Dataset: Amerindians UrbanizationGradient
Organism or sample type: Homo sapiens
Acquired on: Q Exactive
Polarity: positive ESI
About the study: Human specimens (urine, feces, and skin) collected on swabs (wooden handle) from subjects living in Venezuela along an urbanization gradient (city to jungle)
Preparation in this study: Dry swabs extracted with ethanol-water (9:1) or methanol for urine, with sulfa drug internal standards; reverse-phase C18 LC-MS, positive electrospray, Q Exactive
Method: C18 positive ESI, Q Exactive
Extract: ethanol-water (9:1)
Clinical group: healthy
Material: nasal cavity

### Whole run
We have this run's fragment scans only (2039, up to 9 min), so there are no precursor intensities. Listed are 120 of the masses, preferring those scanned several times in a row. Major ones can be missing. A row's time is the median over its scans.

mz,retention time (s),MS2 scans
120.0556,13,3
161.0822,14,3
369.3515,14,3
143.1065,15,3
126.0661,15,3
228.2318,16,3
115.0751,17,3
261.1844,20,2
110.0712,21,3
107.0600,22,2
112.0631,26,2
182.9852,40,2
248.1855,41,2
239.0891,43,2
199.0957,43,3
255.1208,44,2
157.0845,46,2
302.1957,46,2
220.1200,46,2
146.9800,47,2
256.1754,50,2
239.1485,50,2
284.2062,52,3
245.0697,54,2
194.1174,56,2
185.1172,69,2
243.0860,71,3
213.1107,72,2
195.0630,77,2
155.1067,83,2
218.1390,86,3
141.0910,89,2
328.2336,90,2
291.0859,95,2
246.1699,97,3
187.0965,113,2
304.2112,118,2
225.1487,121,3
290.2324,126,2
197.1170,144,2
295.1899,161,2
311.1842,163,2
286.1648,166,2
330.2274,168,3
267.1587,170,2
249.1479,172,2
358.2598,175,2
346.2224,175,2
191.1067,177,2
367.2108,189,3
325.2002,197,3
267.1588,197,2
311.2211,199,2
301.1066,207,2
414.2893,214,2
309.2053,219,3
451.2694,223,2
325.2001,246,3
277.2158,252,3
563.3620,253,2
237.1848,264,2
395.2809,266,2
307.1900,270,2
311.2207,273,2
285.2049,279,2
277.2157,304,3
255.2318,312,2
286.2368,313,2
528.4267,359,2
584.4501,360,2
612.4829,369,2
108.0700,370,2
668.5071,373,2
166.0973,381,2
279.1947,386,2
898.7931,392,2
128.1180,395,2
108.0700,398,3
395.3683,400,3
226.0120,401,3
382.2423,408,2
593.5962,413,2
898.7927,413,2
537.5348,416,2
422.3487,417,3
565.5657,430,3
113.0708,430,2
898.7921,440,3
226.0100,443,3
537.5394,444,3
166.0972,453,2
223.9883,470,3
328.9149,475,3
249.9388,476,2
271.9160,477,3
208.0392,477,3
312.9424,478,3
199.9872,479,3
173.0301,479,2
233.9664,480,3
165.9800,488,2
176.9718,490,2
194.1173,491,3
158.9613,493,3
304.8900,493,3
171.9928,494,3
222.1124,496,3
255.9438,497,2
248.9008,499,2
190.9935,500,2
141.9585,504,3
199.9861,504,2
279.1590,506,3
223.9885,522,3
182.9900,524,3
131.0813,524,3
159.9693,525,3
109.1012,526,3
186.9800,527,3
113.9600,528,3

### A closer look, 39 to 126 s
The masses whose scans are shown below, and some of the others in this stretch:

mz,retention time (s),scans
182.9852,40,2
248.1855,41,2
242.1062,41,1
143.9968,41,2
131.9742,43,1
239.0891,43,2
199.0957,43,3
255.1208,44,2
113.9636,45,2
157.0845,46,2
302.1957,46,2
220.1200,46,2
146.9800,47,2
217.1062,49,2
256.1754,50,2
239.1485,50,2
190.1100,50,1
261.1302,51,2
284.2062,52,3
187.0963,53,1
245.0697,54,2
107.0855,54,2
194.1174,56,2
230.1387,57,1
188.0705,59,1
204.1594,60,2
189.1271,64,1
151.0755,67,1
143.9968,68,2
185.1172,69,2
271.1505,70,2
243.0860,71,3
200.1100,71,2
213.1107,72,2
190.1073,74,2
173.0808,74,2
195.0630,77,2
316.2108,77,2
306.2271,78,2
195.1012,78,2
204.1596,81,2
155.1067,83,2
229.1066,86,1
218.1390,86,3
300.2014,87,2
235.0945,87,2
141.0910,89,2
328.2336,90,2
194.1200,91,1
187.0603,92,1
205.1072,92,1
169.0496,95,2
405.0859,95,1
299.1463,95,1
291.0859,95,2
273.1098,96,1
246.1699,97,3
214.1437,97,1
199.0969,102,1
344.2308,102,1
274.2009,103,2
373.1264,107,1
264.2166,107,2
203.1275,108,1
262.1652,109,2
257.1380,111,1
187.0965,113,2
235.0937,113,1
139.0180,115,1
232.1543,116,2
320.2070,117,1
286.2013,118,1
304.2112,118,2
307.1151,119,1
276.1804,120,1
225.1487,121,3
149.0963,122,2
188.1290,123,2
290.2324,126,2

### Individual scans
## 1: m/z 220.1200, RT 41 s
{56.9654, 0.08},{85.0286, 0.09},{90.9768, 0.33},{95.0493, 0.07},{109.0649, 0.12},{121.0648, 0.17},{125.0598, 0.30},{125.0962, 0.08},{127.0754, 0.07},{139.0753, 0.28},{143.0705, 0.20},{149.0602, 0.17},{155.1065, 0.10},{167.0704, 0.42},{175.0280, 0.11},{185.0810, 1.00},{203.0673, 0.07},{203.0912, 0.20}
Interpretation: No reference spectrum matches. No confident formula. Small ions: 143.0705 C7H11O3+, 85.0286 C4H5O2+.

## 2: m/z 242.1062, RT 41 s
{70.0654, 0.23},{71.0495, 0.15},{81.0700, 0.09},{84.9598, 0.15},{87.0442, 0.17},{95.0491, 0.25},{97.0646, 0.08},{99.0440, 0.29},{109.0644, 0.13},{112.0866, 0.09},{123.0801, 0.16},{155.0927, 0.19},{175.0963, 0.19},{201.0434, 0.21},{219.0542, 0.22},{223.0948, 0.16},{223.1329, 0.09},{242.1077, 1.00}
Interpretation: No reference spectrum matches. No confident formula. Small ions: 155.0927 C6H11N4O+, 112.0866 C5H10N3+, 81.0700 C6H9+, 71.0495 C4H7O+, 70.0654 C4H8N+.

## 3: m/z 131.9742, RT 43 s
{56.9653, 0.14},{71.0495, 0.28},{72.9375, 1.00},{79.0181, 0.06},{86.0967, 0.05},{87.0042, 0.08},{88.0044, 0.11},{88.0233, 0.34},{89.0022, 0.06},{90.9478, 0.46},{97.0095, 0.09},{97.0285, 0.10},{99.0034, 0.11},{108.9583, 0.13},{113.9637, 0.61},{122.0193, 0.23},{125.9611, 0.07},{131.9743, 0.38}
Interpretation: Likely iron adduct ion: FeC2H6NO2+. Estimated probability 0.97.

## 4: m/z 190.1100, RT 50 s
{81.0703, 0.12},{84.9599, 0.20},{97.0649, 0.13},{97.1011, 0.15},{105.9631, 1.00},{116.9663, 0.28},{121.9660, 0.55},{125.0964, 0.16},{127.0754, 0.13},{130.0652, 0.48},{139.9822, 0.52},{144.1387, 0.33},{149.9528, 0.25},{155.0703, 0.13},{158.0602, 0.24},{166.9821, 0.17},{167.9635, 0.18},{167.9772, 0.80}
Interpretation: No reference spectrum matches. No confident formula. Small ions: 130.0652 C9H8N+, 97.1011 C7H13+, 81.0703 C6H9+.

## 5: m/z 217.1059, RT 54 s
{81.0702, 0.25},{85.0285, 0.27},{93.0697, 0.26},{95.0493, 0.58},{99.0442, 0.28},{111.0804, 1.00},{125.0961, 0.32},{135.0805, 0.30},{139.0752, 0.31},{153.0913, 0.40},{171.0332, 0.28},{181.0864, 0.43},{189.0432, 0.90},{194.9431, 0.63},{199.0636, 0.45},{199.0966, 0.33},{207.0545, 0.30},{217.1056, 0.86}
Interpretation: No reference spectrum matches. No confident formula. Mass differences fit H2O to 199.0966. Small ions: 99.0442 C5H7O2+, 95.0493 C6H7O+, 93.0697 C7H9+, 85.0285 C4H5O2+, 81.0702 C6H9+.

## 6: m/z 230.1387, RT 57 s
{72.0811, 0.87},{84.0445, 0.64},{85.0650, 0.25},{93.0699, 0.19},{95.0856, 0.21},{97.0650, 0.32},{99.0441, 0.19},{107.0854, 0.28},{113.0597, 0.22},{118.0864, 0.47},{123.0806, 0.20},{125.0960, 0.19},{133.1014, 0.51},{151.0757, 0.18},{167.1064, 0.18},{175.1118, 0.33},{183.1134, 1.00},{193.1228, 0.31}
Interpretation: Ion formula C11H20NO4+; adduct and structure open. Estimated probability 0.96. Class: Carboxylic acids and derivatives.
Peaks: 167.1064 C10H15O2+ (CH5NO2 lost); 151.0757 C9H11O2+; 118.0864 C5H12NO2+; 113.0597 C6H9O2+; 107.0854 C8H11+; 99.0441 C5H7O2+; 97.0650 C6H9O+; 95.0856 C7H11+; 93.0699 C7H9+; 85.0650 C5H9O+; 84.0445 C4H6NO+; 72.0811 C4H10N+

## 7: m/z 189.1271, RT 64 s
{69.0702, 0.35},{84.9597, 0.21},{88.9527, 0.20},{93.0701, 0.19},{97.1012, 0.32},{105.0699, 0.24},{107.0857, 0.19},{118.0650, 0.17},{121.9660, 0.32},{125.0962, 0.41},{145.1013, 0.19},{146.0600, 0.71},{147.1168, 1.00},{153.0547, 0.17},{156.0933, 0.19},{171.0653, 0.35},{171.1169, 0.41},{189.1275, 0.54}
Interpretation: Ion formula C13H17O+; adduct and structure open. Estimated probability 0.99.
Peaks: 189.1275 C13H17O+ precursor; 171.1169 C13H15+ (H2O lost); 156.0933 C12H12+•; 147.1168 C11H15+ (C2H2O lost); 145.1013 C11H13+ (C2H4O lost); 107.0857 C8H11+ (C5H6O lost); 105.0699 C8H9+ (C5H8O lost); 97.1012 C7H13+ (C6H4O lost); 93.0701 C7H9+ (C6H8O lost); 69.0702 C5H9+

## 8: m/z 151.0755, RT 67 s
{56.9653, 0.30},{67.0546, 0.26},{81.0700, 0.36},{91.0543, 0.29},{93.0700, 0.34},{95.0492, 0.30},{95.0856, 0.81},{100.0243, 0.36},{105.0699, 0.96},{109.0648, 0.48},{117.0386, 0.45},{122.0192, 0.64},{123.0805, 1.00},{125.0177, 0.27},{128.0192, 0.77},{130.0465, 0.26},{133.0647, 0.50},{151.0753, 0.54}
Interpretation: Ion formula C9H11O2+; adduct and structure open. Estimated probability 1.00.
Peaks: 151.0753 C9H11O2+ precursor; 133.0647 C9H9O+ (H2O lost); 109.0648 C7H9O+ (C2H2O lost); 105.0699 C8H9+ (CH2O2 lost); 95.0856 C7H11+ (C2O2 lost); 95.0492 C6H7O+ (C3H4O lost); 93.0700 C7H9+ (C2H2O2 lost); 91.0543 C7H7+ (C2H4O2 lost); 81.0700 C6H9+ (C3H2O2 lost); 67.0546 C5H7+ (C4H4O2 lost)

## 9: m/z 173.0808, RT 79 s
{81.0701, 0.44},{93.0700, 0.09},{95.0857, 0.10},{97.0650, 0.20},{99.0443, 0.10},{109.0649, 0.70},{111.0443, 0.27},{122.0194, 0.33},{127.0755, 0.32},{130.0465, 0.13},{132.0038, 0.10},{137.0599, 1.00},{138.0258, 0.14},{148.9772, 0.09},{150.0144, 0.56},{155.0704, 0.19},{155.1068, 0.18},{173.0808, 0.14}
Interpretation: Ion formula C8H13O4+; adduct and structure open. Estimated probability 0.99.
Peaks: 173.0808 C8H13O4+ precursor; 155.0704 C8H11O3+ (H2O lost); 137.0599 C8H9O2+ (2 H2O lost); 127.0755 C7H11O2+ (CH2O2 lost); 111.0443 C6H7O2+ (C2H6O2 lost); 109.0649 C7H9O+ (CH2O2 + H2O lost); 99.0443 C5H7O2+ (C3H6O2 lost); 97.0650 C6H9O+ (C2H4O3 lost); 95.0857 C7H11+ (CH2O4 lost); 93.0700 C7H9+ (CH4O4 lost); 81.0701 C6H9+ (C2H4O4 lost)

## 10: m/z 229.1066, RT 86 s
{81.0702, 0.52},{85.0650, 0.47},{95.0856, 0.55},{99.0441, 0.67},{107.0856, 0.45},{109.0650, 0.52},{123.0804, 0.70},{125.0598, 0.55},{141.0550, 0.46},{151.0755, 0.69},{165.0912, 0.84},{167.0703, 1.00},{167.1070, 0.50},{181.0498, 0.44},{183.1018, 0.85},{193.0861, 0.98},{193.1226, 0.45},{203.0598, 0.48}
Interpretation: Ion C11H17O5+, likely [M+H]+ of C11H16O5; structure open. Estimated probability 0.98.
Peaks: 193.0861 C11H13O3+ (2 H2O lost); 183.1018 C10H15O3+ (CH2O2 lost); 181.0498 C9H9O4+; 167.1070 C10H15O2+ (CH2O3 lost); 167.0703 C9H11O3+ (C2H6O2 lost); 165.0912 C10H13O2+ (CH2O2 + H2O lost); 151.0755 C9H11O2+ (C2H6O3 lost); 141.0550 C7H9O3+ (C4H8O2 lost); 125.0598 C7H9O2+; 109.0650 C7H9O+; 107.0856 C8H11+; 99.0441 C5H7O2+; 95.0856 C7H11+; 85.0650 C5H9O+; 81.0702 C6H9+

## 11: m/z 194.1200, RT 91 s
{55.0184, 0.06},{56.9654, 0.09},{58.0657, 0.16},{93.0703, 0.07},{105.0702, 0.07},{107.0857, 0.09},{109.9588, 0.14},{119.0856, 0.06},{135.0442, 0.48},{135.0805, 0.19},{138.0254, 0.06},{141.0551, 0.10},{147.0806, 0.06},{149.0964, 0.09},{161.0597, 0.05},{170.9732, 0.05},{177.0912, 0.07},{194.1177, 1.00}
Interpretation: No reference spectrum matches. No confident formula. Small ions: 58.0657 C3H8N+, 55.0184 C3H3O+.

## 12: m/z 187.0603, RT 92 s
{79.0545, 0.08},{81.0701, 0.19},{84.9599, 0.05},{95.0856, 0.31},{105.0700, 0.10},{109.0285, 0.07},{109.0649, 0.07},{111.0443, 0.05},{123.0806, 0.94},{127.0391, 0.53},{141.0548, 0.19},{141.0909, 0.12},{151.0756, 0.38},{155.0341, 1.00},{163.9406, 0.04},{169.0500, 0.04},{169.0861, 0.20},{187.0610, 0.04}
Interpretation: Ion C8H11O5+, likely [M+H]+ of C8H10O5; structure open. Estimated probability 0.81.
Peaks: 187.0610 C8H11O5+ precursor; 169.0500 C8H9O4+ (H2O lost); 155.0341 C7H7O4+ (CH4O lost); 141.0548 C7H9O3+ (CH2O2 lost); 127.0391 C6H7O3+ (C2H4O2 lost); 111.0443 C6H7O2+ (C2H4O3 lost); 109.0649 C7H9O+ (CH2O4 lost); 109.0285 C6H5O2+ (C2H6O3 lost); 81.0701 C6H9+; 79.0545 C6H7+
Structure candidates for C8H10O5 [M+H]+, most likely first: methyl 2-(3-methoxy-5-oxo-2H-furan-2-yl)acetate, COC(=O)CC1OC(=O)C=C1OC, p=0.18; other, p=0.82

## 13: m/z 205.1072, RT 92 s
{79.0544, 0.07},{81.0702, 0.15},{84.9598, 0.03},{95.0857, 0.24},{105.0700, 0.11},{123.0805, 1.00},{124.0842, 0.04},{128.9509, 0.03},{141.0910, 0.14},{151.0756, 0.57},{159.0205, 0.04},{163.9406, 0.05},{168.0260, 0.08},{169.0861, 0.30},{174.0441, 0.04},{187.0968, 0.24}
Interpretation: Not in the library, but it fragments like Hydroxysebacic acid (O=C(O)CCCCCCC(O)CC(=O)O) offset by -14.0157 = -CH2. (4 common, 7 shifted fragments) Ion C9H17O5+, neutral C9H16O5. The scaffold is a hypothesis.
Peaks: 187.0968 C9H15O4+ (H2O lost); 169.0861 C9H13O3+ (2 H2O lost); 151.0756 C9H11O2+ (3 H2O lost); 141.0910 C8H13O2+ (CH2O2 + H2O lost); 105.0700 C8H9+; 95.0857 C7H11+; 81.0702 C6H9+; 79.0544 C6H7+

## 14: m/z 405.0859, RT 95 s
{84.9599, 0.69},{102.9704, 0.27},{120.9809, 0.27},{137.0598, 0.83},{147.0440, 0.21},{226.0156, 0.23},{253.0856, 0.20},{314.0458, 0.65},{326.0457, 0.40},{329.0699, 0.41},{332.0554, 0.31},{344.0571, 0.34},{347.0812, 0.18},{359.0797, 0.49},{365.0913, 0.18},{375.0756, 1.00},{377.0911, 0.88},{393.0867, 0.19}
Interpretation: Reads as metal adduct ion. Estimated probability 0.55.

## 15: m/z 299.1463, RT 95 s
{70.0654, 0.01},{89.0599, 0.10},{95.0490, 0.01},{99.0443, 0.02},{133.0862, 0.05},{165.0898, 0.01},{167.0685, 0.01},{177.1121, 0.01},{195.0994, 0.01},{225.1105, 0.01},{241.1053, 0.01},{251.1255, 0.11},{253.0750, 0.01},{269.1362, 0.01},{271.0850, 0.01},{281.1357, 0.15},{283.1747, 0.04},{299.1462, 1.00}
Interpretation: Ion C13H24NaO6+, likely [M+Na]+ of C13H24O6; structure open. Estimated probability 0.93.
Peaks: 299.1462 C13H24NaO6+ precursor; 281.1357 C13H22NaO5+ (H2O lost); 269.1362 C12H22NaO5+ (CH2O lost); 251.1255 C12H20NaO4+ (CH4O2 lost); 241.1053 C10H18NaO5+ (C3H6O lost); 225.1105 C10H18NaO4+ (C3H6O2 lost); 177.1121 C8H17O4+; 167.0685 C7H12NaO3+; 99.0443 C5H7O2+; 95.0490 C6H7O+; 89.0599 C4H9O2+

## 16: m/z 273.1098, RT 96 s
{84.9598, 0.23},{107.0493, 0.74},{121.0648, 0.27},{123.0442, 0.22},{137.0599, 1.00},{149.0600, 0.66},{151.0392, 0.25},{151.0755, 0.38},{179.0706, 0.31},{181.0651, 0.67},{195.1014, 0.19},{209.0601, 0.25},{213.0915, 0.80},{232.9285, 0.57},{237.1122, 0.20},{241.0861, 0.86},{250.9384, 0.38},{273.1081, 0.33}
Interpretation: Ion formula probably C14H18NaO4+. Another ion of the same compound would help confirm this. Estimated probability 0.56.
Peaks: 273.1081 C14H18NaO4+ precursor; 237.1122 C13H17O4+ (CHNa lost); 213.0915 C14H13O2+; 195.1014 C11H15O3+ (C3H3NaO lost); 181.0651 C13H9O+; 179.0706 C10H11O3+ (C4H7NaO lost); 151.0755 C9H11O2+; 151.0392 C8H7O3+; 149.0600 C9H9O2+; 137.0599 C8H9O2+; 123.0442 C7H7O2+; 121.0648 C8H9O+; 107.0493 C7H7O+

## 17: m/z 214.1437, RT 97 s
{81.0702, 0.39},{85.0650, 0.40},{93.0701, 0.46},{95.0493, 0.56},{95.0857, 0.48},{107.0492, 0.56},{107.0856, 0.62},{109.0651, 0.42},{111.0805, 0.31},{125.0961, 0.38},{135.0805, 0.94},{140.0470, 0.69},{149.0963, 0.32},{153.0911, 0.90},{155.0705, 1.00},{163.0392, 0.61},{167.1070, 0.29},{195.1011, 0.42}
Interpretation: Ion C11H20NO3+, likely [M+NH4]+ of C11H16O3; structure open. Estimated probability 0.98.
Peaks: 167.1070 C10H15O2+ (CH5NO lost); 155.0705 C8H11O3+ (C3H9N lost); 153.0911 C9H13O2+ (C2H7NO lost); 149.0963 C10H13O+; 140.0470 C7H8O3+•; 111.0805 C7H11O+; 109.0651 C7H9O+; 107.0856 C8H11+; 107.0492 C7H7O+; 95.0857 C7H11+; 95.0493 C6H7O+; 93.0701 C7H9+; 85.0650 C5H9O+; 81.0702 C6H9+

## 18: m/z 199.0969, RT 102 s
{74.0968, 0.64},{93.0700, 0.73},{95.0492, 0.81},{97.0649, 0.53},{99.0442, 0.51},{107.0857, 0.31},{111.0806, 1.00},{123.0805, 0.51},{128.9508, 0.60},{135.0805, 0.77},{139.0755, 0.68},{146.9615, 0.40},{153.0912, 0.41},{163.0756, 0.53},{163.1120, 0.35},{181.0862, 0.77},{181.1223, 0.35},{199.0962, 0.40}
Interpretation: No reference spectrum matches. No confident formula. Mass differences fit H2O to 181.0862, 2 H2O to 163.0756, CH2O2 to 153.0912, C2H4O2 to 139.0755. Small ions: 111.0806 C7H11O+, 107.0857 C8H11+, 99.0442 C5H7O2+, 97.0649 C6H9O+, 95.0492 C6H7O+, 93.0700 C7H9+.

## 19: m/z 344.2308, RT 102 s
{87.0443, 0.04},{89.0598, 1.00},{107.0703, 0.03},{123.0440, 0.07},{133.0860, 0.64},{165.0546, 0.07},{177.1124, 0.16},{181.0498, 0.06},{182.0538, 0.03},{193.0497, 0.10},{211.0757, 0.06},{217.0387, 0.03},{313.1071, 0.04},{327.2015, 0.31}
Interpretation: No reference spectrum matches. No confident formula. Small ions: 89.0598 C4H9O2+.

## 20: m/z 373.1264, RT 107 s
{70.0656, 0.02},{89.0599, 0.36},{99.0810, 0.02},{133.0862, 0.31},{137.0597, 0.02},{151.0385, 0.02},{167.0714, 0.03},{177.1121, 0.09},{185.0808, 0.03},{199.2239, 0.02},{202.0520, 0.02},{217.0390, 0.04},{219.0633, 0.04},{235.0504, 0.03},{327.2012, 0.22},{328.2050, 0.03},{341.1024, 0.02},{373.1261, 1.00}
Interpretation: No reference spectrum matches. No confident formula. Small ions: 99.0810 C6H11O+, 89.0599 C4H9O2+, 70.0656 C4H8N+.

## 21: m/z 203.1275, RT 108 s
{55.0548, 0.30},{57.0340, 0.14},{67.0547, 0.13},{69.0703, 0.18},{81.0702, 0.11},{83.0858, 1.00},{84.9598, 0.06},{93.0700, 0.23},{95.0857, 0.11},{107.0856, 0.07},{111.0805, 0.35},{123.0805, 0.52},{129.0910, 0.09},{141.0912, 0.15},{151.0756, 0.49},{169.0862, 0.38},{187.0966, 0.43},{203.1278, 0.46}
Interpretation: Ion formula C10H19O4+; adduct and structure open. Estimated probability 0.98.
Peaks: 203.1278 C10H19O4+ precursor; 187.0966 C9H15O4+ (CH4 lost); 169.0862 C9H13O3+; 151.0756 C9H11O2+; 141.0912 C8H13O2+ (C2H6O2 lost); 129.0910 C7H13O2+ (C3H6O2 lost); 111.0805 C7H11O+ (C3H8O3 lost); 107.0856 C8H11+; 95.0857 C7H11+; 93.0700 C7H9+; 83.0858 C6H11+; 81.0702 C6H9+; 69.0703 C5H9+; 67.0547 C5H7+; 57.0340 C3H5O+; 55.0548 C4H7+

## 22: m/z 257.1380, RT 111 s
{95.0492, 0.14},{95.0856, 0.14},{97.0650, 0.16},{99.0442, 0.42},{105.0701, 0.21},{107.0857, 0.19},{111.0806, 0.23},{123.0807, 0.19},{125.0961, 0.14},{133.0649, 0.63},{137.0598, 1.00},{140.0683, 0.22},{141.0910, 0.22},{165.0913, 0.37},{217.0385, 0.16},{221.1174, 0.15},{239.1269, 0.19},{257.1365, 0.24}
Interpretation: Ion C13H21O5+, likely [M+H]+ of C13H20O5; structure open. Estimated probability 0.82.
Peaks: 257.1365 C13H21O5+ precursor; 239.1269 C13H19O4+ (H2O lost); 221.1174 C13H17O3+ (2 H2O lost); 165.0913 C10H13O2+ (C3H8O3 lost); 141.0910 C8H13O2+; 137.0598 C8H9O2+; 133.0649 C9H9O+; 111.0806 C7H11O+; 107.0857 C8H11+; 105.0701 C8H9+; 99.0442 C5H7O2+; 97.0650 C6H9O+; 95.0856 C7H11+; 95.0492 C6H7O+

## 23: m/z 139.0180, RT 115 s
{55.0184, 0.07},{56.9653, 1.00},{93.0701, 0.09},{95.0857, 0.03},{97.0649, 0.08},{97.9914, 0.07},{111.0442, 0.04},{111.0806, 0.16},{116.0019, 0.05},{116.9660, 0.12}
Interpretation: Likely calcium adduct ion: CaC4H7N2O+. Estimated probability 0.79.

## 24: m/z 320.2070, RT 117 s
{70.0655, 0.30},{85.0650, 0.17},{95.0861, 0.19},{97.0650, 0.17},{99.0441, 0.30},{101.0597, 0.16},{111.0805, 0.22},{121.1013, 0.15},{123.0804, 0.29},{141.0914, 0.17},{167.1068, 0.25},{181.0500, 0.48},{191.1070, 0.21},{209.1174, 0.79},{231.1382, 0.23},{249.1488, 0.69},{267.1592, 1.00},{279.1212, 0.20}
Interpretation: Ion formula C15H30NO6+; adduct and structure open. Estimated probability 0.94.
Peaks: 267.1592 C15H23O4+ (2 H2O + NH3 lost); 249.1488 C15H21O3+; 231.1382 C15H19O2+; 209.1174 C12H17O3+; 191.1070 C12H15O2+; 167.1068 C10H15O2+; 141.0914 C8H13O2+; 111.0805 C7H11O+; 101.0597 C5H9O2+; 99.0441 C5H7O2+; 97.0650 C6H9O+; 95.0861 C7H11+; 85.0650 C5H9O+

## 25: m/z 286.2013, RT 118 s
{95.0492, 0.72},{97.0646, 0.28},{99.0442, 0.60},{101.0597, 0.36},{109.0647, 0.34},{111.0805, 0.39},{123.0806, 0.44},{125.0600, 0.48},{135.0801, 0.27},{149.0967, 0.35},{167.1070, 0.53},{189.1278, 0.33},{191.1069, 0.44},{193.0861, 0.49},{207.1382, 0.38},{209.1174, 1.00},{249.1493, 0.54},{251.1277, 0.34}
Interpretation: Ion C15H28NO4+, likely [M+NH4]+ of C15H24O4; structure open. Estimated probability 0.77.
Peaks: 209.1174 C12H17O3+; 207.1382 C13H19O2+; 191.1069 C12H15O2+; 189.1278 C13H17O+; 167.1070 C10H15O2+; 149.0967 C10H13O+; 125.0600 C7H9O2+; 111.0805 C7H11O+; 109.0647 C7H9O+; 101.0597 C5H9O2+; 99.0442 C5H7O2+; 97.0646 C6H9O+; 95.0492 C6H7O+

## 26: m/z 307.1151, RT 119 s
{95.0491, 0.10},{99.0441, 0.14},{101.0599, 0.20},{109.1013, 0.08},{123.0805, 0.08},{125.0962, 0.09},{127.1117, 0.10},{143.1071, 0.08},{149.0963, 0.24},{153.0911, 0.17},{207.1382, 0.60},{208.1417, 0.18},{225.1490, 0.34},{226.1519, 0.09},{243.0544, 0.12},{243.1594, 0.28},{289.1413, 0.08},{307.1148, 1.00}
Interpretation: Ion formula probably C14H20NaO6+. Another ion of the same compound would help confirm this. Estimated probability 0.79.
Peaks: 307.1148 C14H20NaO6+ precursor; 153.0911 C9H13O2+; 149.0963 C10H13O+; 143.1071 C8H15O2+; 127.1117 C8H15O+; 109.1013 C8H13+; 101.0599 C5H9O2+; 99.0441 C5H7O2+; 95.0491 C6H7O+

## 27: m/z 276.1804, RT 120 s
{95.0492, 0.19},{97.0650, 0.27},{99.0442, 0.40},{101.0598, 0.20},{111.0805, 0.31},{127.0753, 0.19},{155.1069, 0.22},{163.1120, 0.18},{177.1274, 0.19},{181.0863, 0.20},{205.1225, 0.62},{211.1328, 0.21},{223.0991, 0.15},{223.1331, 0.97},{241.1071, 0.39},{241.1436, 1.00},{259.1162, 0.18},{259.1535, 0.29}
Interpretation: Ion formula C13H26NO5+; adduct and structure open. Estimated probability 1.00.
Peaks: 259.1535 C13H23O5+ (NH3 lost); 241.1436 C13H21O4+ (H2O + NH3 lost); 223.1331 C13H19O3+ (2 H2O + NH3 lost); 211.1328 C12H19O3+; 205.1225 C13H17O2+; 181.0863 C10H13O3+; 177.1274 C12H17O+; 163.1120 C11H15O+; 155.1069 C9H15O2+; 127.0753 C7H11O2+; 111.0805 C7H11O+; 101.0598 C5H9O2+; 99.0442 C5H7O2+; 97.0650 C6H9O+; 95.0492 C6H7O+

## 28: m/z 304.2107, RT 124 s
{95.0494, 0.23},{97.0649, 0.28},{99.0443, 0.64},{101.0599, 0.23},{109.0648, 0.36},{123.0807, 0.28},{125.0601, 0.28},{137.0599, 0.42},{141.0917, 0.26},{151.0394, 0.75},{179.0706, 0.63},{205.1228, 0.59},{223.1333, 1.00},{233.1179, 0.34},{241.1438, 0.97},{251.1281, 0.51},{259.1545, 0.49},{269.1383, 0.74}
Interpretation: Ion formula probably C15H30NO5+. This scan alone may not settle the call. Estimated probability 0.73.
Peaks: 259.1545 C13H23O5+ (C2H7N lost); 241.1438 C13H21O4+; 223.1333 C13H19O3+; 205.1228 C13H17O2+; 151.0394 C8H7O3+; 141.0917 C8H13O2+; 137.0599 C8H9O2+; 125.0601 C7H9O2+; 109.0648 C7H9O+; 101.0599 C5H9O2+; 99.0443 C5H7O2+; 97.0649 C6H9O+; 95.0494 C6H7O+

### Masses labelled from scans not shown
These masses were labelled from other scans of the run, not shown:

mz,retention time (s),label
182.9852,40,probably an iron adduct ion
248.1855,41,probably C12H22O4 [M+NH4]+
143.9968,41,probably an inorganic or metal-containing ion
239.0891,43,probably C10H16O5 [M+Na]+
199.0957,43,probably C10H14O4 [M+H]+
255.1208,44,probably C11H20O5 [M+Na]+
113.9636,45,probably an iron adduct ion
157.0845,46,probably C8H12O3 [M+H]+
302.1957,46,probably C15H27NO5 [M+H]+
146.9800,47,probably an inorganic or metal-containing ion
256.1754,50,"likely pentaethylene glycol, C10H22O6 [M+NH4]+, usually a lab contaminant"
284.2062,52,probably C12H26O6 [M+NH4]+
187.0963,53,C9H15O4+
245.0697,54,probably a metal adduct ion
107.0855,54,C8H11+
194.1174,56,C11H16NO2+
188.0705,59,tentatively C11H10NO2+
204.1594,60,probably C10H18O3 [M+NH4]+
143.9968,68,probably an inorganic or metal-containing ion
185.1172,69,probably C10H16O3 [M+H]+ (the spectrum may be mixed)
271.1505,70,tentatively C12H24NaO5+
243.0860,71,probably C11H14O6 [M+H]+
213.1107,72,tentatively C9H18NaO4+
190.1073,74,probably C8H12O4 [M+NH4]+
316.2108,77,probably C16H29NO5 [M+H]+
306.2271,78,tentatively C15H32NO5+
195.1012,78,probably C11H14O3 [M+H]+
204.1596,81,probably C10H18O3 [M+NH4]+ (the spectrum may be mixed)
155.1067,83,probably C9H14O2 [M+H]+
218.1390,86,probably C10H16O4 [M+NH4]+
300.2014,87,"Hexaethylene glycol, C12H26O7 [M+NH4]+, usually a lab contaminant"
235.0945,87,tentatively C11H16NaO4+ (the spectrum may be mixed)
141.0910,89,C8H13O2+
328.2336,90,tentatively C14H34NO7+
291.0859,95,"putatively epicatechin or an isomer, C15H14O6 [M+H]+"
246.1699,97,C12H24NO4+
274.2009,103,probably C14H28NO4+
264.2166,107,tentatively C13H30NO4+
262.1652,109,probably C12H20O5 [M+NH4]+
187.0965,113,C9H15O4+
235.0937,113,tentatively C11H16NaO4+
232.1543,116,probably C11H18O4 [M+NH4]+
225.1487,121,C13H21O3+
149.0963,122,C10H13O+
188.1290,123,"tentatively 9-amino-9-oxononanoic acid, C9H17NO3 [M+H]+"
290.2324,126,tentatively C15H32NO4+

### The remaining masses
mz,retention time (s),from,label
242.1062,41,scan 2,no label
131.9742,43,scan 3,probably an iron adduct ion
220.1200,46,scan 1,no label
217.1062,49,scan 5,no label
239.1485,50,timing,"probably [M+H]+ of the molecule that gives 256.1754 (likely pentaethylene glycol), usually a lab contaminant"
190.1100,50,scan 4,no label
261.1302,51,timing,"probably [M+Na]+ of the molecule that gives 256.1754 (likely pentaethylene glycol), usually a lab contaminant"
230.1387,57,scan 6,C11H20NO4+
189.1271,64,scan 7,C13H17O+
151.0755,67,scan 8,C9H11O2+
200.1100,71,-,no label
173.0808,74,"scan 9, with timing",probably [M+H]+ of the molecule that gives 190.1073 (C8H12O4)
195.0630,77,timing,probably [M+Na]+ of the molecule that gives 190.1073 (C8H12O4)
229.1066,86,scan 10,probably C11H16O5 [M+H]+
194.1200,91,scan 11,no label
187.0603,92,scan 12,probably C8H10O5 [M+H]+
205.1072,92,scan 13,C9H17O5+
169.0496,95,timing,probably [M+H-H2O]+ of the molecule that gives 187.0603 (C8H10O5)
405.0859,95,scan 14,probably a metal adduct ion
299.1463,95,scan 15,probably C13H24O6 [M+Na]+
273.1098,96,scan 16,tentatively C14H18NaO4+
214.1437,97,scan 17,probably C11H16O3 [M+NH4]+
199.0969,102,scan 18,no label
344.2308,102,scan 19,no label
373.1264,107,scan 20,no label
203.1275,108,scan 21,C10H19O4+
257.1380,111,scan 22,probably C13H20O5 [M+H]+
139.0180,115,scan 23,probably a calcium adduct ion
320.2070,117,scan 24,C15H30NO6+
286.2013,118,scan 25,probably C15H24O4 [M+NH4]+
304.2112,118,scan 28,tentatively C15H30NO5+
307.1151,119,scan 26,tentatively C14H20NaO6+
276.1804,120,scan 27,C13H26NO5+

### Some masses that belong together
- At 50 s, 3 masses probably come from one molecule, likely pentaethylene glycol (C10H22O6), usually a lab contaminant: 256.1754 [M+NH4]+, 239.1485 [M+H]+ and 261.1302 [M+Na]+.
- At 74 s, 3 masses probably come from one molecule, C8H12O4: 190.1073 [M+NH4]+, 173.0808 [M+H]+ and 195.0630 [M+Na]+.
- At 92 s, 2 masses probably come from one molecule, C8H10O5: 187.0603 [M+H]+ and 169.0496 [M+H-H2O]+.